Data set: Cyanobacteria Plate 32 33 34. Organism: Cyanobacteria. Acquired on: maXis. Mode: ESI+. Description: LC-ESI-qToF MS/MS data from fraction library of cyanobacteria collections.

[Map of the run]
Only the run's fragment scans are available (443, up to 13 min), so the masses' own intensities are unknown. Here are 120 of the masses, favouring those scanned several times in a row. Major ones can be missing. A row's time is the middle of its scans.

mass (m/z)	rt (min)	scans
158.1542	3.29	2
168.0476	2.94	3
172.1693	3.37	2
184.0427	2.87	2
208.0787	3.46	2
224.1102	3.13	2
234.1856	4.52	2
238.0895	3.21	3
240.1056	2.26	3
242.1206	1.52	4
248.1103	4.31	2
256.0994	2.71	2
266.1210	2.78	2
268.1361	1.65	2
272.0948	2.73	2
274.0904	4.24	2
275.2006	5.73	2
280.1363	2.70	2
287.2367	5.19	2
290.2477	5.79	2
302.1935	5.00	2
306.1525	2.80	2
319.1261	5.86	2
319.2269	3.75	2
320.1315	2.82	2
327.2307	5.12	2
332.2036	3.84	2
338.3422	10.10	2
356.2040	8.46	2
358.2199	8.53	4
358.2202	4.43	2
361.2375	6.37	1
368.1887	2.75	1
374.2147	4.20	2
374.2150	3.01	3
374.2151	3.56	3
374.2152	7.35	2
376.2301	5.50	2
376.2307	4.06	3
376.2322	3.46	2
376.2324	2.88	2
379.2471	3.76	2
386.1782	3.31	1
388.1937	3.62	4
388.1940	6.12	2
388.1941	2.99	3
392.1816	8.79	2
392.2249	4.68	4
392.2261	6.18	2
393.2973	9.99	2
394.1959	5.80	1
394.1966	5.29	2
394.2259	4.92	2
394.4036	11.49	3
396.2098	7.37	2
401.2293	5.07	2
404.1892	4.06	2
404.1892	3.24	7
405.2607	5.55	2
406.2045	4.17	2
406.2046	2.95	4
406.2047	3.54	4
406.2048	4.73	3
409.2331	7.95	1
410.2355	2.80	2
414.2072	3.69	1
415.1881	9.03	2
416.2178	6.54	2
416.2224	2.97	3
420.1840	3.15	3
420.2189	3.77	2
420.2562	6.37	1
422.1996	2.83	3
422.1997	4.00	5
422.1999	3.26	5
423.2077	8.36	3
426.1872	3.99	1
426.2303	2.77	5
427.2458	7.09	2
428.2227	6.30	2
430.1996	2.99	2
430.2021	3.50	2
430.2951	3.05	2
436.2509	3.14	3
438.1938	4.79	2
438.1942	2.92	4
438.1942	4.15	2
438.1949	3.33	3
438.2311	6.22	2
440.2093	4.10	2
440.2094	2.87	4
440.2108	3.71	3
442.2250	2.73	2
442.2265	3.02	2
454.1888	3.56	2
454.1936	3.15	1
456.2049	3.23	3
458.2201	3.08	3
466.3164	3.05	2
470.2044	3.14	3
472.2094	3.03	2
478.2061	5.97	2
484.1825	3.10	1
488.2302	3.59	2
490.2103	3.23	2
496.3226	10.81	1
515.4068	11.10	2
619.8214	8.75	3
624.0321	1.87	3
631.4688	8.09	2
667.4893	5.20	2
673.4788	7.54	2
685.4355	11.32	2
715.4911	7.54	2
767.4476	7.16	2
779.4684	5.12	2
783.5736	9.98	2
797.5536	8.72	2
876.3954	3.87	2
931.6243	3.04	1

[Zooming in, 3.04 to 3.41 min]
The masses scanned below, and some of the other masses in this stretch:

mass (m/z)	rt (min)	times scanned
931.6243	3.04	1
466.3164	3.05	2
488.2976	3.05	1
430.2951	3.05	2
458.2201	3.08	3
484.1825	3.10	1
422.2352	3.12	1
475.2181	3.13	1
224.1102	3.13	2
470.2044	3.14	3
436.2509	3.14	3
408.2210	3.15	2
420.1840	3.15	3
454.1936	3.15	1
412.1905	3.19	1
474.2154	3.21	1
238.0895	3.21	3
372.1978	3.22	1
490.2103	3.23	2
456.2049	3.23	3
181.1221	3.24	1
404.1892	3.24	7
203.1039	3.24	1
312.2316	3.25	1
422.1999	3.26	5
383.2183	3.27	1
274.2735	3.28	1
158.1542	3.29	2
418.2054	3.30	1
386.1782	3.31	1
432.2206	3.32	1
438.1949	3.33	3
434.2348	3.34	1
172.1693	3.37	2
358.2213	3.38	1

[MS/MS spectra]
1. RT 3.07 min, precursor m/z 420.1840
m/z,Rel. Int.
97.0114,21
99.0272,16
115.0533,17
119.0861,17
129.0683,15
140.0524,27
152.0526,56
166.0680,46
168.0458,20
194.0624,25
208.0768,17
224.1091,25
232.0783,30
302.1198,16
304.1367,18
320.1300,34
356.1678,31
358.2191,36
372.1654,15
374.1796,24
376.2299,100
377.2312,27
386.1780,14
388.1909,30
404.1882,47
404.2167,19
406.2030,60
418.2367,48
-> Losses from the precursor: CH2O2 to 374.1796, CH2O2 + H2O to 356.1678. Fragments with one fitting formula: 119.0861 C9H11+.

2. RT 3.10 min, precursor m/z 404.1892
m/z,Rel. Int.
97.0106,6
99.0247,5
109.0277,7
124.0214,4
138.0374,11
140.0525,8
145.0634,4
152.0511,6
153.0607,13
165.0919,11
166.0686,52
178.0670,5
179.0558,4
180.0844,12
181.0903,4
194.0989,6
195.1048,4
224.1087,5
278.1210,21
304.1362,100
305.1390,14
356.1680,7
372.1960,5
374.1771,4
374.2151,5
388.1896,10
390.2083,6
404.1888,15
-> Best ion formula, uncertain: C22H30NO4S+. A better scan would help confirm this. (p = 0.59).
Assigned peaks:
97.0106 C5H5S+
109.0277 C6H5O2+
138.0374 C7H8NS+
165.0919 C10H13O2+
180.0844 C10H14NS+
194.0989 C11H16NS+
224.1087 C12H18NOS+
278.1210 C15H20NO2S+
304.1362 C17H22NO2S+
356.1680 C21H26NO2S+ (CH4O2 lost)
374.1771 C21H28NO3S+ (CH2O lost)
404.1888 C22H30NO4S+ precursor

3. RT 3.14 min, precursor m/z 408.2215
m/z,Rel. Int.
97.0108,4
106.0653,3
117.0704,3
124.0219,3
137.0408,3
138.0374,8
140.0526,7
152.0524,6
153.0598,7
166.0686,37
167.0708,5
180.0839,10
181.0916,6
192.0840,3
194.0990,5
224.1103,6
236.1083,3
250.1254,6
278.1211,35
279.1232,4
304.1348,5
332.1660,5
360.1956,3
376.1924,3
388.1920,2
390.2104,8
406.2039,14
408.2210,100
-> Best ion formula, uncertain: C22H34NO4S+. A better scan would help confirm this. (p = 0.74).
Assigned peaks:
97.0108 C5H5S+
106.0653 C7H8N+
117.0704 C9H9+
124.0219 C6H6NS+
137.0408 C8H9S+
138.0374 C7H8NS+
180.0839 C10H14NS+
181.0916 C10H15NS+•
192.0840 C11H14NS+
194.0990 C11H16NS+
224.1103 C12H18NOS+
250.1254 C14H20NOS+
278.1211 C15H20NO2S+
304.1348 C17H22NO2S+
332.1660 C19H26NO2S+ (C3H8O2 lost)
376.1924 C21H30NO3S+ (CH4O lost)
390.2104 C22H32NO3S+ (H2O lost)
408.2210 C22H34NO4S+ precursor

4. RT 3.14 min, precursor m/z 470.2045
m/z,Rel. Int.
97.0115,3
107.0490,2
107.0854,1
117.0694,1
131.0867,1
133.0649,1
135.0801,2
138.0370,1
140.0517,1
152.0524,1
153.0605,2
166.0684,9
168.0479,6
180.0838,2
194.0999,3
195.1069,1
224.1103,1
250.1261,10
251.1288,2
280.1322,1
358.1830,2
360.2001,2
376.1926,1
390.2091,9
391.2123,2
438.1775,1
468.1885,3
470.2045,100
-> Losses from the precursor: CH4O to 438.1775. Fragments with one fitting formula: 117.0694 C9H9+, 107.0854 C8H11+. Tentative formulas, best first: C19H36NO10S+ 0.37.

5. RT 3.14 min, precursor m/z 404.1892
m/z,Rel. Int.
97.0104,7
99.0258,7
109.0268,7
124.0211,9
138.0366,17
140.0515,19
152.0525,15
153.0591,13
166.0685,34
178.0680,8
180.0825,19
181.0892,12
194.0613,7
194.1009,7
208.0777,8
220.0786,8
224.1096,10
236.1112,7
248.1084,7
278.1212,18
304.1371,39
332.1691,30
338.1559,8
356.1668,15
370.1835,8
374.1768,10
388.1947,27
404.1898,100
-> Best ion formula, uncertain: C22H30NO4S+. A better scan would help confirm this. (p = 0.58).
Assigned peaks:
97.0104 C5H5S+
99.0258 C5H7S+
124.0211 C6H6NS+
138.0366 C7H8NS+
181.0892 C7H17O3S+
194.1009 C11H16NS+
208.0777 C11H14NOS+
220.0786 C12H14NOS+
224.1096 C12H18NOS+
236.1112 C13H18NOS+
278.1212 C15H20NO2S+
304.1371 C17H22NO2S+
332.1691 C19H26NO2S+ (C3H4O2 lost)
338.1559 C21H24NOS+
356.1668 C21H26NO2S+ (CH4O2 lost)
374.1768 C21H28NO3S+ (CH2O lost)
404.1898 C22H30NO4S+ precursor

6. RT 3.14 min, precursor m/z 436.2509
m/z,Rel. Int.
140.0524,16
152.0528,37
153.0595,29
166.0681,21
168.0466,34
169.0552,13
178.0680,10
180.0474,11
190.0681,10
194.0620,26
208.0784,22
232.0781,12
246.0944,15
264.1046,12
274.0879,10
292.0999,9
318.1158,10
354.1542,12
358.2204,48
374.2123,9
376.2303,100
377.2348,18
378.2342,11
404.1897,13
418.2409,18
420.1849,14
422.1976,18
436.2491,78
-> Losses from the precursor: H2O to 418.2409, C2H4O2 to 376.2303. Tentative formulas, best first: C24H38NO4S+ 0.69. If right, neutral C24H37NO4S, [M+H]+. Under C24H38NO4S+: assigned product ions: 418.2409 C24H36NO3S+, 376.2303 C22H34NO2S+, 374.2123 C22H32NO2S+, 358.2204 C22H32NOS+, 292.0999 C15H18NO3S+, 264.1046 C14H18NO2S+, 246.0944 C14H16NOS+, 232.0781 C13H14NOS+, 208.0784 C11H14NOS+, 194.0620 C10H12NOS+, 190.0681 C11H12NS+, 180.0474 C9H10NOS+, 168.0466 C8H10NOS+.

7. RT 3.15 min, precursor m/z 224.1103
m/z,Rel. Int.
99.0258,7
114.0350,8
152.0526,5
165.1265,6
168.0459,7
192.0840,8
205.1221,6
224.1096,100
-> Best ion formula, uncertain: C12H18NOS+. (p = 0.51).
Assigned peaks:
99.0258 C5H7S+
165.1265 C11H17O+ (CHNS lost)
192.0840 C11H14NS+ (CH4O lost)
224.1096 C12H18NOS+ precursor

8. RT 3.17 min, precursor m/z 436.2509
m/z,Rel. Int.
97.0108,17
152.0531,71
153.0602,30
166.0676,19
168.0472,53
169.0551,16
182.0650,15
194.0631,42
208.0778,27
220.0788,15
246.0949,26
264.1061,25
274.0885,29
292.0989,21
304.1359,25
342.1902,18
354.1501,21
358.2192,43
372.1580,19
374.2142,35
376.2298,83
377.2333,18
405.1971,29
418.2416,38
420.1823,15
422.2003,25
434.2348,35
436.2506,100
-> Losses from the precursor: H2O to 418.2416, C2H4O2 to 376.2298. Tentative formulas, best first: C24H38NO4S+ 0.74. If right, neutral C24H37NO4S, [M+H]+. Under C24H38NO4S+: assigned ions: 418.2416 C24H36NO3S+, 376.2298 C22H34NO2S+, 374.2142 C22H32NO2S+, 358.2192 C22H32NOS+, 342.1902 C21H28NOS+, 304.1359 C17H22NO2S+, 292.0989 C15H18NO3S+, 264.1061 C14H18NO2S+, 246.0949 C14H16NOS+, 220.0788 C12H14NOS+, 208.0778 C11H14NOS+, 194.0631 C10H12NOS+, 168.0472 C8H10NOS+, 97.0108 C5H5S+.

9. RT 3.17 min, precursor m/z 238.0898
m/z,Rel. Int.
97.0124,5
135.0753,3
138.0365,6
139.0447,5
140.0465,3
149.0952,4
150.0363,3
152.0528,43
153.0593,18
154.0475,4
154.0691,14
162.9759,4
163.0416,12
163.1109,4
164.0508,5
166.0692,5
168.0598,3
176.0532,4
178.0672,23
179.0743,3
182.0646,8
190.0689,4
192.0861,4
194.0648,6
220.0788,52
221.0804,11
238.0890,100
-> Composition C12H16NO2S+; not identified further. (p = 1.00).
Assigned peaks:
138.0365 C7H8NS+
139.0447 C7H9NS+•
149.0952 C10H13O+ (C2H3NOS lost)
150.0363 C8H8NS+ (C4H8O2 lost)
154.0691 C8H12NS+ (C4H4O2 lost)
163.1109 C11H15O+ (CHNOS lost)
176.0532 C10H10NS+ (C2H6O2 lost)
190.0689 C11H12NS+ (CH4O2 lost)
220.0788 C12H14NOS+ (H2O lost)
238.0890 C12H16NO2S+ precursor

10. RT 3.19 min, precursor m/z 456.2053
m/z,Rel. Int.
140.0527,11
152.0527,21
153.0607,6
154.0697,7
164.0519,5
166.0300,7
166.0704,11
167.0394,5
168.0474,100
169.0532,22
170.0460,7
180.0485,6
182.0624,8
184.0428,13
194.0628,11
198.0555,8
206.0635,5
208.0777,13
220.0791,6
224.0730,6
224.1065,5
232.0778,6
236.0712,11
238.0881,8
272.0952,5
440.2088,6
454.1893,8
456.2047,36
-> Tentative formulas, best first: C22H34NO7S+ 0.34.

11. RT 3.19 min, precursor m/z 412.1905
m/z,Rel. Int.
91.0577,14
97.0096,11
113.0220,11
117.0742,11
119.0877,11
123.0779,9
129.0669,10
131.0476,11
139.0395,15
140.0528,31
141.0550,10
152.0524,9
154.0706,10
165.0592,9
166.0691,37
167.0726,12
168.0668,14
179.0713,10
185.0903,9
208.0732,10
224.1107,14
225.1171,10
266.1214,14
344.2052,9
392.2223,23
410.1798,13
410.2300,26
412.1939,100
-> Fragments with one fitting formula: 139.0395 C7H7O3+.

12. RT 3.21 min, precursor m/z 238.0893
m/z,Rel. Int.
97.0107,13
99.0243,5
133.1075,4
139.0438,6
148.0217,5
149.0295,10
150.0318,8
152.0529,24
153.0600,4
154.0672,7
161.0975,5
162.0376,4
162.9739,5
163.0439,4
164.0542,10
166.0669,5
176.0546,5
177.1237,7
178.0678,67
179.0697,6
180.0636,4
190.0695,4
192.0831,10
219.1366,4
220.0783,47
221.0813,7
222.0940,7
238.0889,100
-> Composition C12H16NO2S+; not identified further. (p = 1.00).
Assigned peaks:
97.0107 C5H5S+
148.0217 C8H6NS+ (C4H10O2 lost)
149.0295 C8H7NS+•
162.0376 C9H8NS+ (C3H8O2 lost)
190.0695 C11H12NS+ (CH4O2 lost)
192.0831 C11H14NS+ (CH2O2 lost)
220.0783 C12H14NOS+ (H2O lost)
238.0889 C12H16NO2S+ precursor

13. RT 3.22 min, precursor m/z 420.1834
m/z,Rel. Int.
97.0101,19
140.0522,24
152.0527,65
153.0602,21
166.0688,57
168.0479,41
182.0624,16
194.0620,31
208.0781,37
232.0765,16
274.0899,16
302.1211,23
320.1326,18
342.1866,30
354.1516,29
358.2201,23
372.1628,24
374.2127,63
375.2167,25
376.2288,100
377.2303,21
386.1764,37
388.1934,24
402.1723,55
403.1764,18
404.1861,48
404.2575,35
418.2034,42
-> Losses from the precursor: H2O to 402.1723.

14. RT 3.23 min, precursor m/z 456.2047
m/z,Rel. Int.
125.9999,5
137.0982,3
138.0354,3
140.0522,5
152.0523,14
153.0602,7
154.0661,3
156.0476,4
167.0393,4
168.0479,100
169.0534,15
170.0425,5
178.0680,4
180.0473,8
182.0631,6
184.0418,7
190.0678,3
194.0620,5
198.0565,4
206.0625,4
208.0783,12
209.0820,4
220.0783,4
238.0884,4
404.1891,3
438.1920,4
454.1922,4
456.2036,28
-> Tentative formulas, best first: C22H34NO7S+ 0.69. If right, neutral C22H33NO7S, [M+H]+. Under C22H34NO7S+: assigned ions: 238.0884 C12H16NO2S+, 208.0783 C11H14NOS+, 206.0625 C11H12NOS+, 194.0620 C10H12NOS+, 184.0418 C8H10NO2S+, 182.0631 C9H12NOS+, 180.0473 C9H10NOS+, 168.0479 C8H10NOS+, 125.9999 C5H4NOS+.

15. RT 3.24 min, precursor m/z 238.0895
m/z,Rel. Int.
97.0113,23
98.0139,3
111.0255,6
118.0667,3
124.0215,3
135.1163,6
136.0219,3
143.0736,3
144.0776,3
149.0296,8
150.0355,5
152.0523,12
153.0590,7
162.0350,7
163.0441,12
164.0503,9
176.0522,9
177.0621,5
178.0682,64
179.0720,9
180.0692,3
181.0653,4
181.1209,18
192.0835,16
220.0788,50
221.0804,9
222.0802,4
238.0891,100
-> Composition C12H16NO2S+; not identified further. (p = 1.00).
Assigned peaks:
97.0113 C5H5S+
111.0255 C6H7S+
124.0215 C6H6NS+
135.1163 C10H15+
136.0219 C7H6NS+
149.0296 C8H7NS+•
163.0441 C9H9NS+•
176.0522 C10H10NS+ (C2H6O2 lost)
192.0835 C11H14NS+ (CH2O2 lost)
220.0788 C12H14NOS+ (H2O lost)
238.0891 C12H16NO2S+ precursor

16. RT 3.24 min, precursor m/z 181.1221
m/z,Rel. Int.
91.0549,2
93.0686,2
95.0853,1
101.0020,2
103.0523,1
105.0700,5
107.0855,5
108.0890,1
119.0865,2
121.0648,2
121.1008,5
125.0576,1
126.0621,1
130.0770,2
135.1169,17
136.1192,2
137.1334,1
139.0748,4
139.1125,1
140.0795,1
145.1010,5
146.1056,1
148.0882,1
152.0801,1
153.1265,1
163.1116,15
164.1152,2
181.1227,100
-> Likely Dihydroactinidiolide, CC1(C)CCCC2(C)OC(=O)C=C12 (C11H16O2, [M+H]+). (p = 0.81). Likely class: Benzofurans.
Assigned peaks:
91.0549 C7H7+ (C4H10O2 lost)
95.0853 C7H11+ (C4H6O2 lost)
105.0700 C8H9+ (C3H8O2 lost)
107.0855 C8H11+ (C3H6O2 lost)
119.0865 C9H11+ (C2H6O2 lost)
121.0648 C8H9O+ (C3H8O lost)
121.1008 C9H13+ (C2H4O2 lost)
130.0770 C10H10+•
135.1169 C10H15+ (CH2O2 lost)
137.1334 C10H17+ (CO2 lost)
139.0748 C8H11O2+ (C3H6 lost)
139.1125 C9H15O+ (C2H2O lost)
145.1010 C11H13+ (2 H2O lost)
153.1265 C10H17O+ (CO lost)
163.1116 C11H15O+ (H2O lost)
181.1227 C11H17O2+ precursor
Possible structures for C11H16O2 [M+H]+ (probability):
Dihydroactinidiolide, CC1(C)CCCC2(C)OC(=O)C=C12 0.81
something else 0.19

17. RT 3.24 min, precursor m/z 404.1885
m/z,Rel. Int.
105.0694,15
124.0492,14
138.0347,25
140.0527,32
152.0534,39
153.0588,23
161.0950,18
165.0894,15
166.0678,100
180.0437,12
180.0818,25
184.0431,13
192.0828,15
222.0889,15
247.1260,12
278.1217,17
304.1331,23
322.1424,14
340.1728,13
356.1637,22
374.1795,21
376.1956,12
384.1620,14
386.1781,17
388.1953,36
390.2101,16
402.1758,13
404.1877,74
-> Best ion formula, uncertain: C22H30NO4S+. A better scan would help confirm this. (p = 0.71).
Assigned peaks:
105.0694 C8H9+
161.0950 C11H13O+
184.0431 C8H10NO2S+
192.0828 C11H14NS+
222.0889 C12H14O4+•
278.1217 C15H20NO2S+
304.1331 C20H18NO2+
322.1424 C20H20NO3+
340.1728 C21H26NOS+ (CH2O2 + H2O lost)
374.1795 C21H28NO3S+ (CH2O lost)
376.1956 C21H30NO3S+ (CO lost)
386.1781 C22H28NO3S+ (H2O lost)
404.1877 C22H30NO4S+ precursor

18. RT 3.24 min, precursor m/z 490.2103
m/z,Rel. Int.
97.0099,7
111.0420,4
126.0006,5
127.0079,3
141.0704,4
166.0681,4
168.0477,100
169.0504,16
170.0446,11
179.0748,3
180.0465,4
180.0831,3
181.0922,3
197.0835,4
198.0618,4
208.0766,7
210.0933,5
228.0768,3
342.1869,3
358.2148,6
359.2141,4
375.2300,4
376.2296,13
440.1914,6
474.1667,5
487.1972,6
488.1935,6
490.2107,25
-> Tentative formulas, best first: C22H36NO9S+ 0.14.

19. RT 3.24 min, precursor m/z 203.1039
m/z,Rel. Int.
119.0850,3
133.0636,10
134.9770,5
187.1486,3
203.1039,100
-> Comes out with scan 16, and the two masses fit one molecule, C11H16O2, as [M+H]+ there and [M+Na]+ here. That would make the ion C11H16NaO2+.

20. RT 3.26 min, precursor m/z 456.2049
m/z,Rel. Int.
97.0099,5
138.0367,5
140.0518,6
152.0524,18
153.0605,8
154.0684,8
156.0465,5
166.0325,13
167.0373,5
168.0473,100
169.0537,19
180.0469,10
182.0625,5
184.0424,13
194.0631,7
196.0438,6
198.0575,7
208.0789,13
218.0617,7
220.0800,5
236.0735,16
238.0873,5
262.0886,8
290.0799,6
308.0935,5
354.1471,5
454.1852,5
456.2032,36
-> Tentative formulas, best first: C22H34NO7S+ 0.71. If right, neutral C22H33NO7S, [M+H]+. Under C22H34NO7S+: peaks explained: 308.0935 C15H18NO4S+, 262.0886 C14H16NO2S+, 238.0873 C15H12NO2+, 236.0735 C12H14NO2S+, 208.0789 C11H14NOS+, 198.0575 C9H12NO2S+, 194.0631 C10H12NOS+, 184.0424 C8H10NO2S+, 182.0625 C9H12NOS+, 180.0469 C9H10NOS+, 169.0537 C5H13O4S+, 168.0473 C8H10NOS+, 166.0325 C8H8NOS+, 154.0684 C8H12NS+, 138.0367 C7H8NS+, 97.0099 C5H5S+.

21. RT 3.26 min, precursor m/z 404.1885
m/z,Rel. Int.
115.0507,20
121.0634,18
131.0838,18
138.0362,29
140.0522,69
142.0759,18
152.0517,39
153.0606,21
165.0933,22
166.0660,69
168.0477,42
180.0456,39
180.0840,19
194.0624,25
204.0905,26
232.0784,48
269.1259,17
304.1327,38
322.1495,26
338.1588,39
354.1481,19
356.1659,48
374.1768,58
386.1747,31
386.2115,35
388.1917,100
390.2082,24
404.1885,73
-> Best ion formula, uncertain: C22H30NO4S+. A better scan would help confirm this. (p = 0.72).
Assigned peaks:
138.0362 C7H8NS+
165.0933 C7H17O2S+
168.0477 C8H10NOS+
180.0840 C10H14NS+
194.0624 C10H12NOS+
232.0784 C13H14NOS+
304.1327 C20H18NO2+
338.1588 C21H24NOS+
356.1659 C21H26NO2S+ (CH4O2 lost)
374.1768 C21H28NO3S+ (CH2O lost)
404.1885 C22H30NO4S+ precursor

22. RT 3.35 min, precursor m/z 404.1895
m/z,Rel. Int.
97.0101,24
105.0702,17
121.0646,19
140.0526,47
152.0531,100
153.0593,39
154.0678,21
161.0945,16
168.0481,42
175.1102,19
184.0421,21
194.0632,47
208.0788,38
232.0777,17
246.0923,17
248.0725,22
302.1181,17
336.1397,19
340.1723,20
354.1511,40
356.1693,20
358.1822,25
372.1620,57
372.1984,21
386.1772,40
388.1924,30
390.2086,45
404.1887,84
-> Best ion formula, uncertain: C22H30NO4S+. (p = 0.75).
Assigned peaks:
97.0101 C5H5S+
105.0702 C8H9+
121.0646 C8H9O+
154.0678 C8H12NS+
168.0481 C8H10NOS+
184.0421 C8H10NO2S+
194.0632 C10H12NOS+
208.0788 C11H14NOS+
232.0777 C13H14NOS+
248.0725 C13H14NO2S+
336.1397 C21H22NOS+
340.1723 C21H26NOS+ (CH2O2 + H2O lost)
354.1511 C21H24NO2S+
356.1693 C21H26NO2S+ (CH4O2 lost)
358.1822 C21H28NO2S+ (CH2O2 lost)
372.1620 C21H26NO3S+ (CH4O lost)
386.1772 C22H28NO3S+ (H2O lost)
404.1887 C22H30NO4S+ precursor

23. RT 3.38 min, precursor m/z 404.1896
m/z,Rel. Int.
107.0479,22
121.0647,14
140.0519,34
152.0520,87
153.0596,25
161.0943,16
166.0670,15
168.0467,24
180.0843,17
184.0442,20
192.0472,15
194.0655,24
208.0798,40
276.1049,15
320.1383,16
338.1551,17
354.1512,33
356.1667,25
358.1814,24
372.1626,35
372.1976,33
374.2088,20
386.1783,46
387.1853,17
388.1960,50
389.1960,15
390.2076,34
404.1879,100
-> Best ion formula, uncertain: C22H30NO4S+. (p = 0.75).
Assigned peaks:
121.0647 C8H9O+
168.0467 C8H10NOS+
180.0843 C10H14NS+
192.0472 C10H10NOS+
208.0798 C11H14NOS+
276.1049 C15H18NO2S+
354.1512 C21H24NO2S+
356.1667 C21H26NO2S+ (CH4O2 lost)
358.1814 C21H28NO2S+ (CH2O2 lost)
372.1626 C21H26NO3S+ (CH4O lost)
386.1783 C22H28NO3S+ (H2O lost)
387.1853 C22H29NO3S+•
404.1879 C22H30NO4S+ precursor

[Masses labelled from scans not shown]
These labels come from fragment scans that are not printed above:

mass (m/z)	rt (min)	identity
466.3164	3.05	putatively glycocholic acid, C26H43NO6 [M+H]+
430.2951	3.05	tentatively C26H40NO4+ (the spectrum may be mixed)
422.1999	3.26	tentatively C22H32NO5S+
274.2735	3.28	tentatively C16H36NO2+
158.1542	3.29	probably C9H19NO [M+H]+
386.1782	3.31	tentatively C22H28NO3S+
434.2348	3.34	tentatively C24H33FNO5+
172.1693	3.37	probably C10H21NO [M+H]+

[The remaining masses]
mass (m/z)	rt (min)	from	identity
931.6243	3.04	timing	probably [2M+H]+ of the molecule that gives 466.3164 (putatively glycocholic acid)
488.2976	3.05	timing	probably [M+Na]+ of the molecule that gives 466.3164 (putatively glycocholic acid)
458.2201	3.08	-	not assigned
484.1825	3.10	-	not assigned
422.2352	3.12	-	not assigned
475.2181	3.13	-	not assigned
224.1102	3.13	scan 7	tentatively C12H18NOS+
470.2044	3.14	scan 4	not assigned
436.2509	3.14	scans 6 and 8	not assigned
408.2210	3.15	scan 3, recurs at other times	tentatively C22H34NO4S+ (perhaps background, or a peak's tail)
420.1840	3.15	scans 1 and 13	not assigned
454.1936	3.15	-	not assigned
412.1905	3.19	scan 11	not assigned
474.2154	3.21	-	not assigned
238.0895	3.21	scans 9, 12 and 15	C12H16NO2S+
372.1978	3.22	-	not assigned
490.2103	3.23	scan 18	not assigned
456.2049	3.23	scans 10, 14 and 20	not assigned
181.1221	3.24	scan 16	likely Dihydroactinidiolide, C11H16O2 [M+H]+
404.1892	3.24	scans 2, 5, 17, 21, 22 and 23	tentatively C22H30NO4S+
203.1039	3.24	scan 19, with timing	probably [M+Na]+ of the molecule that gives 181.1221 (likely Dihydroactinidiolide)
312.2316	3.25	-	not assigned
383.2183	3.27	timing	probably [2M+Na]+ of the molecule that gives 181.1221 (likely Dihydroactinidiolide)
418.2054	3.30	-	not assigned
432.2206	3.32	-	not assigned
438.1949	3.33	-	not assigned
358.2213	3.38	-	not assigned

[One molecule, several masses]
- At 3.05 min, 3 masses probably come from one molecule, putatively glycocholic acid (C26H43NO6): 466.3164 [M+H]+, 488.2976 [M+Na]+ and 931.6243 [2M+H]+.
- At 3.24 min, 3 masses probably come from one molecule, likely Dihydroactinidiolide (C11H16O2): 181.1221 [M+H]+, 203.1039 [M+Na]+ and 383.2183 [2M+Na]+.